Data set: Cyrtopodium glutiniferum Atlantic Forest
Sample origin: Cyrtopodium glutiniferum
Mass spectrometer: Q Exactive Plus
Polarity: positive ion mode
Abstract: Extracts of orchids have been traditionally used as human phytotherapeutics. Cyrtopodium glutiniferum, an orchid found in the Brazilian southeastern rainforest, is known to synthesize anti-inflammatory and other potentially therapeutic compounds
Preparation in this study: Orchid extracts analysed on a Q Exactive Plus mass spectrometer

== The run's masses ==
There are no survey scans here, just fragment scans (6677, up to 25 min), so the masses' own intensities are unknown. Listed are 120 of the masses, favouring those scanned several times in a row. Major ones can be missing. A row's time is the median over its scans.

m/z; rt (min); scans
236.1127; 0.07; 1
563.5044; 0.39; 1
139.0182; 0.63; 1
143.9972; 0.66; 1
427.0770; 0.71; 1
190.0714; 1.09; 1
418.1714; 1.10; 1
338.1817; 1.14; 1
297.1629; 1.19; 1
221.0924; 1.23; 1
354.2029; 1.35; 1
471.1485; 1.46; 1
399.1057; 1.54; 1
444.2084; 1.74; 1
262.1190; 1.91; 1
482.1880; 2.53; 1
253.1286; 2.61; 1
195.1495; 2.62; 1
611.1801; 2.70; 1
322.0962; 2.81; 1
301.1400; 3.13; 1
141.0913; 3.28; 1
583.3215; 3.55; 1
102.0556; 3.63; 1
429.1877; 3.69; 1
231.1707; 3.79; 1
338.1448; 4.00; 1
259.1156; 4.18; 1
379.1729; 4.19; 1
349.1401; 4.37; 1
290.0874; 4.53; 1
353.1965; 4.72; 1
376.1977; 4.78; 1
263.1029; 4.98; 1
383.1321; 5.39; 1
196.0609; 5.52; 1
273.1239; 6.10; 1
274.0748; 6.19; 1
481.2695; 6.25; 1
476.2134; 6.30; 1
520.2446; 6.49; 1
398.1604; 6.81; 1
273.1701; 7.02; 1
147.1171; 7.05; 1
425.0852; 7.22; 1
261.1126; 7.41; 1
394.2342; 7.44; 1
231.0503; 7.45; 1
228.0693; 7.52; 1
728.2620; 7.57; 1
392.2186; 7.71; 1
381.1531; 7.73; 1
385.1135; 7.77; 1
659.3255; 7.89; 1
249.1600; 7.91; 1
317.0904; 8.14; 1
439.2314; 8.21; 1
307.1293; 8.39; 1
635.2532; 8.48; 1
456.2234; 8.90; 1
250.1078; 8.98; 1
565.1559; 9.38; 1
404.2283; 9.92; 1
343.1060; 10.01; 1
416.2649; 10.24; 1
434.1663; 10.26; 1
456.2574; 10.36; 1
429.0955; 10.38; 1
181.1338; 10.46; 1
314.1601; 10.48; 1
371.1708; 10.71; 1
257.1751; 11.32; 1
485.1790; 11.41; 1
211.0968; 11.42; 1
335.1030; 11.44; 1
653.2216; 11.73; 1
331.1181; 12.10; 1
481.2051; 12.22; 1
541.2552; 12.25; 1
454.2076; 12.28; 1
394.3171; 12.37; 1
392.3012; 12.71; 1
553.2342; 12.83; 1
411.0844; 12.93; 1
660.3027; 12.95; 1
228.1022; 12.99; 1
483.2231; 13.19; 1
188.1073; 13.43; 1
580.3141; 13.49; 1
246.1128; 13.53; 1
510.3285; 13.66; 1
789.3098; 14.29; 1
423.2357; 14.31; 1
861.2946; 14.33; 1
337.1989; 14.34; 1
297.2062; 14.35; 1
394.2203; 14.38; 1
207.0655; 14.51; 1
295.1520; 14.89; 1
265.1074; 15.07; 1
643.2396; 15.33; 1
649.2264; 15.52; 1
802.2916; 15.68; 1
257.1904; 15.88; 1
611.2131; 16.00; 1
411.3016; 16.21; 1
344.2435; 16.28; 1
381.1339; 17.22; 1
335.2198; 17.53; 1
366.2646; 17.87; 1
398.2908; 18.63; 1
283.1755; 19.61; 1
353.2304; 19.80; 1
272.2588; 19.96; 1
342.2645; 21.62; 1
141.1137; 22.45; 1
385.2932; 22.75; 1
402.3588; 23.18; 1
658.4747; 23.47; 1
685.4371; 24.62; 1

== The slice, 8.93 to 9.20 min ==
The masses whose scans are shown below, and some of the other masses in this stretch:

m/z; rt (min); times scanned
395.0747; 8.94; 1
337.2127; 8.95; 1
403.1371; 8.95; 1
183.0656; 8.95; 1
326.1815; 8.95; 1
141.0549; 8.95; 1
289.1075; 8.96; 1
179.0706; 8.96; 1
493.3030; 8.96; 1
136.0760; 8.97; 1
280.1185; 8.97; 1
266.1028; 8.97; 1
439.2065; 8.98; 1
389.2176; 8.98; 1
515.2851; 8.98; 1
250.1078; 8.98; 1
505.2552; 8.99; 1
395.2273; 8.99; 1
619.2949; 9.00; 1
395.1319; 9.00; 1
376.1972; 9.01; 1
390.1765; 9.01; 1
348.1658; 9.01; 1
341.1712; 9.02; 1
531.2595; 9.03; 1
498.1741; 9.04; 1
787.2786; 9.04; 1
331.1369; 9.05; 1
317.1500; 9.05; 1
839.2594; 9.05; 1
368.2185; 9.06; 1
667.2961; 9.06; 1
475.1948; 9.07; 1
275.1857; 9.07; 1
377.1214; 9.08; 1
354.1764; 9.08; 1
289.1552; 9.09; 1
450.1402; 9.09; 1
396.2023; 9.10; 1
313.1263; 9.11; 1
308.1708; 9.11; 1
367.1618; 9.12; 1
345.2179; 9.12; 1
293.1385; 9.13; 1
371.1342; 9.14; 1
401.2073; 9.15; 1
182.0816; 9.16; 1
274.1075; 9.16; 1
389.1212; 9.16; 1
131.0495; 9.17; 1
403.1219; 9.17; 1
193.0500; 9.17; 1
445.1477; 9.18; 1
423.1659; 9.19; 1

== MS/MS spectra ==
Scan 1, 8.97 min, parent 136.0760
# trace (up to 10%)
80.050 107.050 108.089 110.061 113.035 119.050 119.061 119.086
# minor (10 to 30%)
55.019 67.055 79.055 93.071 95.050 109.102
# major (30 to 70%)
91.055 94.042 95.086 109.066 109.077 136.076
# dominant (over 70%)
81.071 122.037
The ion is C8H10NO+.
Peaks:
  136.076 = precursor
  119.050 = C8H7O+ (loss of NH3)
  110.061 = C6H8NO+ (loss of C2H2)
  109.066 = C7H9O+ (loss of HCN)
  107.050 = C7H7O+ (loss of CH3N)
  95.050 = C6H7O+ (loss of C2H3N)
  94.042 = C6H6O+•
  93.071 = C7H9+ (loss of HNCO)
  91.055 = C7H7+ (loss of CH3NO)
  81.071 = C6H9+ (loss of C2HNO)
  80.050 = C5H6N+ (loss of C3H4O)
  79.055 = C6H7+ (loss of C2H3NO)
  67.055 = C5H7+ (loss of C3H3NO)
  55.019 = C3H3O+ (loss of C5H7N)

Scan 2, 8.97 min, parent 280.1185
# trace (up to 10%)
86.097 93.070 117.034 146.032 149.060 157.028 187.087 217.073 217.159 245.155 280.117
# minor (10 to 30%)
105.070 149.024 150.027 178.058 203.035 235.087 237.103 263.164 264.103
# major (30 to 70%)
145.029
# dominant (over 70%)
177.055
Ion formula probably C14H18NO5+.
Peaks:
  280.117 = precursor
  203.035 = C11H7O4+
  177.055 = C10H9O3+
  149.060 = C9H9O2+
  149.024 = C8H5O3+
  145.029 = C9H5O2+
  117.034 = C8H5O+
  105.070 = C8H9+
  93.070 = C7H9+
  86.097 = C5H12N+

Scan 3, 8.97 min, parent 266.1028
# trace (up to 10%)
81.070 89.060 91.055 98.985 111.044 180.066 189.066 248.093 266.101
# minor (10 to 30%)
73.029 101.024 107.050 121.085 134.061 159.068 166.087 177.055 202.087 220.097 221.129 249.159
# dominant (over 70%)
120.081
[M+H]+ of C13H15NO5; best candidate, uncertain: N-succinyl-phenylalanine, O=C(O)CCC(=O)NC(Cc1ccccc1)C(=O)O.
Chance of each structure for C13H15NO5 [M+H]+:
  N-succinyl-phenylalanine, O=C(O)CCC(=O)NC(Cc1ccccc1)C(=O)O: 0.69
  not listed: 0.31
Peaks:
  266.101 = precursor
  248.093 = C13H14NO4+ (loss of H2O)
  202.087 = C12H12NO2+ (loss of CH2O2 + H2O)
  180.066 = C9H10NO3+ (loss of C4H6O2)
  177.055 = C10H9O3+ (loss of C3H7NO2)
  166.087 = C9H12NO2+
  134.061 = C8H8NO+
  120.081 = C8H10N+
  111.044 = C6H7O2+
  107.050 = C7H7O+
  101.024 = C4H5O3+
  91.055 = C7H7+
  89.060 = C4H9O2+
  81.070 = C6H9+
  73.029 = C3H5O2+

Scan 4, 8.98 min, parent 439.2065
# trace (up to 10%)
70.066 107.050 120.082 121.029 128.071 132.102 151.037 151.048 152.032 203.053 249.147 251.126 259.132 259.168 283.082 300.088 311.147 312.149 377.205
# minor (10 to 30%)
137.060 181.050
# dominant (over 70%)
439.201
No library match. Formula: undetermined. By mass alone: 128.071 C6H10NO2+, 120.082 C8H10N+, 107.050 C7H7O+, 70.066 C4H8N+. Often a marker: 120.082 (phenylalanine immonium), 70.066 (proline immonium); isomers are possible.

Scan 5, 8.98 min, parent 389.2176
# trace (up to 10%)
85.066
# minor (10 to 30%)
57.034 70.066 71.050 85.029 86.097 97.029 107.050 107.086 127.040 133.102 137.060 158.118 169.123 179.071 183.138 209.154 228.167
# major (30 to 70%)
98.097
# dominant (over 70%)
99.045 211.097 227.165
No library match. Formula: undetermined. Precursor loses C6H10O5 to 227.165, C6H12O6 to 209.154. By mass alone: 158.118 C8H16NO2+, 133.102 C10H13+, 127.040 C6H7O3+, 107.086 C8H11+, 107.050 C7H7O+, 99.045 C5H7O2+, 98.097 C6H12N+, 97.029 C5H5O2+, 86.097 C5H12N+, 85.066 C5H9O+, 85.029 C4H5O2+, 71.050 C4H7O+, 70.066 C4H8N+. Often a marker: 70.066 (proline immonium); isomers are possible.

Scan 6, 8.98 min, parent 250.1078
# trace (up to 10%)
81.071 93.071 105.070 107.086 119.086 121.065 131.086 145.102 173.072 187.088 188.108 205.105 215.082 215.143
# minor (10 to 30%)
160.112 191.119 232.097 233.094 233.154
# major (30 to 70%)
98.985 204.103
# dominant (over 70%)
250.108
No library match. Formula: undetermined. Precursor loses H2O to 232.097, CH2O2 to 204.103. By mass alone: 145.102 C11H13+, 131.086 C10H11+, 121.065 C8H9O+, 119.086 C9H11+, 107.086 C8H11+, 105.070 C8H9+, 93.071 C7H9+, 81.071 C6H9+.

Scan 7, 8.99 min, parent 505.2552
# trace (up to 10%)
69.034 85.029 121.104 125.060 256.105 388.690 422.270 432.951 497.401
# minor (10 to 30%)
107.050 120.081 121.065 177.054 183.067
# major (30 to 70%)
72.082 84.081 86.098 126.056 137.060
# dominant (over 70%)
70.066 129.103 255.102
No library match. Tentative formulas, best first: C26H37N2O8+, score 0.45. By mass alone: 129.103 C6H13N2O+, 126.056 C6H8NO2+, 125.060 C7H9O2+, 121.065 C8H9O+, 120.081 C8H10N+, 107.050 C7H7O+, 85.029 C4H5O2+, 84.081 C5H10N+, 72.082 C4H10N+, 70.066 C4H8N+, 69.034 C4H5O+. Often a marker: 120.081 (phenylalanine immonium), 84.081 (lysine or pipecolate immonium), 70.066 (proline immonium); isomers are possible.

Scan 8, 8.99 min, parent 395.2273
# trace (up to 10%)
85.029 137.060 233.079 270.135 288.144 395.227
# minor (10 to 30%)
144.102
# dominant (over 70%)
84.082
Ion formula probably C17H32N4NaO5+. This ion alone may not settle the call.
Peaks:
  395.227 = precursor
  144.102 = C7H14NO2+
  84.082 = C5H10N+

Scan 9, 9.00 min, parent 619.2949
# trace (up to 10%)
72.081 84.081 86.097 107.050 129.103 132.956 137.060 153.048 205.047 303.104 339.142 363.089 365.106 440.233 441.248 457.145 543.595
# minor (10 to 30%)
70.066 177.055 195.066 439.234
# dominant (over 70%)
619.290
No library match. Formula: undetermined. Precursor loses C6H12O6 to 439.234. By mass alone: 129.103 C6H13N2O+, 86.097 C5H12N+, 84.081 C5H10N+, 72.081 C4H10N+, 70.066 C4H8N+. Often a marker: 86.097 (leucine or isoleucine immonium), 70.066 (proline immonium); isomers are possible.

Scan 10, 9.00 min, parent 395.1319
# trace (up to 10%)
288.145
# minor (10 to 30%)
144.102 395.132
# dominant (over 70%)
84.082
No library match. Formula: undetermined. By mass alone: 144.102 C7H14NO2+, 84.082 C5H10N+. Often a marker: 84.082 (lysine or pipecolate immonium); isomers are possible.

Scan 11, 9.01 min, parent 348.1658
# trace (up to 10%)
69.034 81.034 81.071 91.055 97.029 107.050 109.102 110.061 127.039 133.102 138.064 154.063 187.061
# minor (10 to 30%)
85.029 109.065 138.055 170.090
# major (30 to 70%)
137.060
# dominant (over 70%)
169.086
[M+NH4]+ of C15H22O8; a weak lead is COc1cc(C)cc(OC)c1OC1OC(CO)C(O)C(O)C1O or something close to it.
Chance of each structure for C15H22O8 [M+NH4]+:
  COc1cc(C)cc(OC)c1OC1OC(CO)C(O)C(O)C1O: 0.14
  not listed: 0.86
Peaks:
  187.061 = C8H11O5+
  169.086 = C9H13O3+
  137.060 = C8H9O2+
  109.102 = C8H13+
  109.065 = C7H9O+
  107.050 = C7H7O+
  97.029 = C5H5O2+
  91.055 = C7H7+
  85.029 = C4H5O2+
  81.071 = C6H9+
  81.034 = C5H5O+
  69.034 = C4H5O+

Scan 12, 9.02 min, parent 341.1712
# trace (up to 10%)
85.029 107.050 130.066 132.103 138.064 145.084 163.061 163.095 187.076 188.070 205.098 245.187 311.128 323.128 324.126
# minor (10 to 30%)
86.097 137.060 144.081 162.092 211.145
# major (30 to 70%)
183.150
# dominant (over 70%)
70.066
C16H25N2O6+; most likely C16H24N2O6 as [M+H]+. No structure assigned.
Peaks:
  211.145 = C11H19N2O2+
  205.098 = C11H13N2O2+
  187.076 = C12H11O2+
  183.150 = C10H19N2O+
  163.061 = C6H11O5+
  162.092 = C10H12NO+
  144.081 = C10H10N+
  137.060 = C8H9O2+
  130.066 = C9H8N+
  86.097 = C5H12N+
  85.029 = C4H5O2+
  70.066 = C4H8N+

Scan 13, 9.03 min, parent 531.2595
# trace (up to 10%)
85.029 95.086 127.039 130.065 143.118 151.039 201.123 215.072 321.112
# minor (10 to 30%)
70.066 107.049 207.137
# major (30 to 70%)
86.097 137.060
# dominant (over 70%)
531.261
C25H40KN4O6+; most likely C25H40N4O6 as [M+K]+. No structure assigned. This ion alone may not settle the call.
Peaks:
  531.261 = precursor
  321.112 = C15H22KO5+
  215.072 = C13H11O3+
  207.137 = C11H17N3O+•
  143.118 = C7H15N2O+
  137.060 = C8H9O2+
  130.065 = C9H8N+
  107.049 = C7H7O+
  95.086 = C7H11+
  86.097 = C5H12N+
  85.029 = C4H5O2+
  70.066 = C4H8N+

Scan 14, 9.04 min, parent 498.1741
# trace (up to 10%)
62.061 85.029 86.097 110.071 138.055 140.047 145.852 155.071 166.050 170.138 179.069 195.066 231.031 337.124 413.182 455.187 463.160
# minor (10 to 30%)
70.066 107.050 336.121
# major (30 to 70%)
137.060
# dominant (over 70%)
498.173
[M+Na]+ of C24H29NO9; a weak lead is COc1cc(C=CC(=O)NCCc2ccc(O)cc2)ccc1OC1OC(CO)C(O)C(O)C1O or something close to it. Class: Organooxygen compounds. This ion alone may not settle the call.
Peaks:
  498.173 = precursor
  336.121 = C17H20O7+•
  195.066 = C10H11O4+
  166.050 = C8H8NO3+
  138.055 = C7H8NO2+
  137.060 = C8H9O2+
  107.050 = C7H7O+
  86.097 = C5H12N+
  85.029 = C4H5O2+
  70.066 = C4H8N+
  62.061 = C2H8NO+

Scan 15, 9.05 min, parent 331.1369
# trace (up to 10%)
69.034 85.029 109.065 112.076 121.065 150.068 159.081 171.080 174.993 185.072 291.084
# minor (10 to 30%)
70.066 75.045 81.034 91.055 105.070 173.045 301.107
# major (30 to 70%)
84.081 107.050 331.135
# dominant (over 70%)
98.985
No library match. Formula: undetermined. By mass alone: 121.065 C8H9O+, 112.076 C6H10NO+, 109.065 C7H9O+, 107.050 C7H7O+, 105.070 C8H9+, 91.055 C7H7+, 85.029 C4H5O2+, 84.081 C5H10N+, 81.034 C5H5O+, 75.045 C3H7O2+, 70.066 C4H8N+, 69.034 C4H5O+. Often a marker: 91.055 (benzyl or tropylium), 84.081 (lysine or pipecolate immonium), 70.066 (proline immonium); isomers are possible.

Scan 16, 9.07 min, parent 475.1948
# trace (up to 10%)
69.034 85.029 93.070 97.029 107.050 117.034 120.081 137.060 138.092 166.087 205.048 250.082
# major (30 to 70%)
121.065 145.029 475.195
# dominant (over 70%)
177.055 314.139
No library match. Formula: undetermined. By mass alone: 121.065 C8H9O+, 85.029 C4H5O2+.

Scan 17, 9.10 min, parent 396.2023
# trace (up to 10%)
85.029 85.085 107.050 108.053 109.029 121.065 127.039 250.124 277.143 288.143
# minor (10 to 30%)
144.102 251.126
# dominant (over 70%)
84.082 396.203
Ion formula probably C20H30NO7+.
Peaks:
  396.203 = precursor
  144.102 = C7H14NO2+
  107.050 = C7H7O+
  84.082 = C5H10N+

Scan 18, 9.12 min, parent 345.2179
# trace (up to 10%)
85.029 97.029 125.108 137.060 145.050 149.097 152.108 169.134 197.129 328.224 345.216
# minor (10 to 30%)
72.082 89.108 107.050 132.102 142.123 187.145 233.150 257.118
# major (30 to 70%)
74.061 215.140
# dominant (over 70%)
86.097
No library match. Tentative formulas, best first: C20H29N2O3+, score 0.64. If right, neutral C20H28N2O3, [M+H]+. If C20H29N2O3+: assigned ions: 257.118 C16H17O3+, 215.140 C10H19N2O3+, 197.129 C10H17N2O2+, 187.145 C9H19N2O2+, 169.134 C9H17N2O+, 152.108 C9H14NO+, 149.097 C10H13O+, 142.123 C8H16NO+, 137.060 C8H9O2+, 132.102 C6H14NO2+, 125.108 C7H13N2+, 107.050 C7H7O+, 89.108 C4H13N2+, 86.097 C5H12N+, 85.029 C4H5O2+, 74.061 C3H8NO+, 72.082 C4H10N+.

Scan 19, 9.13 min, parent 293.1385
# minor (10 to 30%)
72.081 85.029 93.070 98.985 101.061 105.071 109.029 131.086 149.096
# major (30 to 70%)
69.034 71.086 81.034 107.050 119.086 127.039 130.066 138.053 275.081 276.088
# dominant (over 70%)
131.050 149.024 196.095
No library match. Formula: undetermined. Precursor loses C6H10O5 to 131.086. By mass alone: 131.086 C10H11+, 130.066 C9H8N+, 127.039 C6H7O3+, 119.086 C9H11+, 109.029 C6H5O2+, 107.050 C7H7O+, 105.071 C8H9+, 101.061 C5H9O2+, 93.070 C7H9+, 85.029 C4H5O2+, 81.034 C5H5O+, 72.081 C4H10N+, 71.086 C5H11+, 69.034 C4H5O+. Often a marker: 130.066 (indole methylene); isomers are possible.

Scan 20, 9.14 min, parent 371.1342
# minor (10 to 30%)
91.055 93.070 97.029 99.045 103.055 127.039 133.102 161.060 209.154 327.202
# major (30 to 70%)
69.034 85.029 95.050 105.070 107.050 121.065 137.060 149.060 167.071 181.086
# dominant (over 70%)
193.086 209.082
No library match. Formula: undetermined. Precursor loses C6H10O5 to 209.082. By mass alone: 133.102 C10H13+, 121.065 C8H9O+, 107.050 C7H7O+, 105.070 C8H9+, 103.055 C8H7+, 99.045 C5H7O2+, 97.029 C5H5O2+, 95.050 C6H7O+, 93.070 C7H9+, 91.055 C7H7+, 85.029 C4H5O2+, 69.034 C4H5O+. Often a marker: 91.055 (benzyl or tropylium); isomers are possible.

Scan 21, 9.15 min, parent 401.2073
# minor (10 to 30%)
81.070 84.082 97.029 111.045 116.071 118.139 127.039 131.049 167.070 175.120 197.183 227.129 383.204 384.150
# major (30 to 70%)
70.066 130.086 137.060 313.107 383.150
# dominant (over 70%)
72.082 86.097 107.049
Ion formula probably C22H29N2O5+.
Peaks:
  227.129 = C12H19O4+
  167.070 = C9H11O3+
  137.060 = C8H9O2+
  131.049 = C9H7O+
  130.086 = C6H12NO2+
  127.039 = C6H7O3+
  116.071 = C5H10NO2+
  111.045 = C6H7O2+
  107.049 = C7H7O+
  97.029 = C5H5O2+
  86.097 = C5H12N+
  84.082 = C5H10N+
  81.070 = C6H9+
  72.082 = C4H10N+
  70.066 = C4H8N+

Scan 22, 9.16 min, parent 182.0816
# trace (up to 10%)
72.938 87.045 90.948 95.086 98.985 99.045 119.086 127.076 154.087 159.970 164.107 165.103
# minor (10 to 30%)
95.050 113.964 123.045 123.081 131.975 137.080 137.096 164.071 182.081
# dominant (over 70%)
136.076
C9H12NO3+; most likely C9H11NO3 as [M+H]+. No structure assigned.
Peaks:
  182.081 = precursor
  164.071 = C9H10NO2+ (loss of H2O)
  154.087 = C8H12NO2+ (loss of CO)
  136.076 = C8H10NO+ (loss of CH2O2)
  127.076 = C7H11O2+ (loss of C2HNO)
  123.081 = C8H11O+ (loss of CHNO2)
  123.045 = C7H7O2+ (loss of C2H5NO)
  99.045 = C5H7O2+ (loss of C4H5NO)
  95.086 = C7H11+ (loss of C2HNO3)
  95.050 = C6H7O+ (loss of C3H5NO2)
  87.045 = C4H7O2+ (loss of C5H5NO)

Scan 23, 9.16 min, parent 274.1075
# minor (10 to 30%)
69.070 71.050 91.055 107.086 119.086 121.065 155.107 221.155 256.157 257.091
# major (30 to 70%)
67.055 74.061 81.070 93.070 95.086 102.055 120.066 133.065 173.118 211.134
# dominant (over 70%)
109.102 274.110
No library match. Tentative formulas, best first: C15H16NO4+, score 0.82. If right, neutral C15H15NO4, [M+H]+. If C15H16NO4+: fragment formulas: 133.065 C9H9O+, 121.065 C8H9O+, 120.066 C4H10NO3+, 119.086 C9H11+, 107.086 C8H11+, 102.055 C4H8NO2+, 95.086 C7H11+, 93.070 C7H9+, 91.055 C7H7+, 81.070 C6H9+, 74.061 C3H8NO+, 71.050 C4H7O+, 69.070 C5H9+, 67.055 C5H7+.

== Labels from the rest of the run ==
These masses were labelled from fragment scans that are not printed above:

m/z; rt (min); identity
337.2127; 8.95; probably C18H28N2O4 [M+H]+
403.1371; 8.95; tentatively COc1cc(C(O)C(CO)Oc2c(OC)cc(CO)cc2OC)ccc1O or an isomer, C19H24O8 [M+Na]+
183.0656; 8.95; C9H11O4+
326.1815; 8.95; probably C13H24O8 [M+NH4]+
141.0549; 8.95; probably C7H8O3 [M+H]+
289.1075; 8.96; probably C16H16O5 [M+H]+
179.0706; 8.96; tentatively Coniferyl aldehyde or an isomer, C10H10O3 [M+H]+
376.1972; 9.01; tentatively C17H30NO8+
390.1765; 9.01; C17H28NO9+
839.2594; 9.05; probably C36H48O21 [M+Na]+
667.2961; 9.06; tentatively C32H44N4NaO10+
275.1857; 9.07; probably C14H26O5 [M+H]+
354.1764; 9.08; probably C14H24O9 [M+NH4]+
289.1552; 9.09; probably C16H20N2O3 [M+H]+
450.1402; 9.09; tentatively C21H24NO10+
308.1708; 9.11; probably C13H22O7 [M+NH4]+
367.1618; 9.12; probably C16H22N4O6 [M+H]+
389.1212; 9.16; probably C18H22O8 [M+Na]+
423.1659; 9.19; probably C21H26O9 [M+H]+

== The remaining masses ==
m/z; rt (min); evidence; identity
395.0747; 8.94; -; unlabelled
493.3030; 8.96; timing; probably [M+H]+ of the molecule that gives 531.2595 (C25H40N4O6)
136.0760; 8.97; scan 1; C8H10NO+
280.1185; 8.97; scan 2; tentatively C14H18NO5+
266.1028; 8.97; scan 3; tentatively N-succinyl-phenylalanine, C13H15NO5 [M+H]+
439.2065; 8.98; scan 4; unlabelled
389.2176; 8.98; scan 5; unlabelled
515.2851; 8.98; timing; probably [M+Na]+ of the molecule that gives 531.2595 (C25H40N4O6)
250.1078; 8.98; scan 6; unlabelled
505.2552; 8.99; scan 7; unlabelled
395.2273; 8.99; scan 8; tentatively C17H32N4NaO5+
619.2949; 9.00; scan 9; unlabelled
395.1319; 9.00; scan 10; unlabelled
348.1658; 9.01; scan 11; tentatively COc1cc(C)cc(OC)c1OC1OC(CO)C(O)C(O)C1O or an isomer, C15H22O8 [M+NH4]+
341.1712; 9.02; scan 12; probably C16H24N2O6 [M+H]+
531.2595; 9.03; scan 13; probably C25H40N4O6 [M+K]+
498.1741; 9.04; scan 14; tentatively COc1cc(C=CC(=O)NCCc2ccc(O)cc2)ccc1OC1OC(CO)C(O)C(O)C1O or an isomer, C24H29NO9 [M+Na]+
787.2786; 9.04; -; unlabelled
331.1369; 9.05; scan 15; unlabelled
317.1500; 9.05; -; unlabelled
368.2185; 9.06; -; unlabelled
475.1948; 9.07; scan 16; unlabelled
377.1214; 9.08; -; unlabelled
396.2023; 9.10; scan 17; tentatively C20H30NO7+
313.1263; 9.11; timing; probably [M+Na]+ of the molecule that gives 308.1708 (C13H22O7)
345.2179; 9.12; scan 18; unlabelled
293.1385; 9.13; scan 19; unlabelled
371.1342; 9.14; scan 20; unlabelled
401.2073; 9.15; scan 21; tentatively C22H29N2O5+
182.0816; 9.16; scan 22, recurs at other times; probably C9H11NO3 [M+H]+ (perhaps background, or a peak's tail)
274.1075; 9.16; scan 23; unlabelled
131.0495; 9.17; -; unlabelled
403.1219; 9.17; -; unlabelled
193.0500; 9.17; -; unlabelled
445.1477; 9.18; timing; probably [M+Na]+ of the molecule that gives 423.1659 (C21H26O9)

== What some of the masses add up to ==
- At 9.03 min, 3 masses probably come from one molecule, C25H40N4O6: 531.2595 [M+K]+, 493.3030 [M+H]+ and 515.2851 [M+Na]+.
- At 9.11 min, 2 masses probably come from one molecule, C13H22O7: 308.1708 [M+NH4]+ and 313.1263 [M+Na]+.
- At 9.19 min, 2 masses probably come from one molecule, C21H26O9: 423.1659 [M+H]+ and 445.1477 [M+Na]+.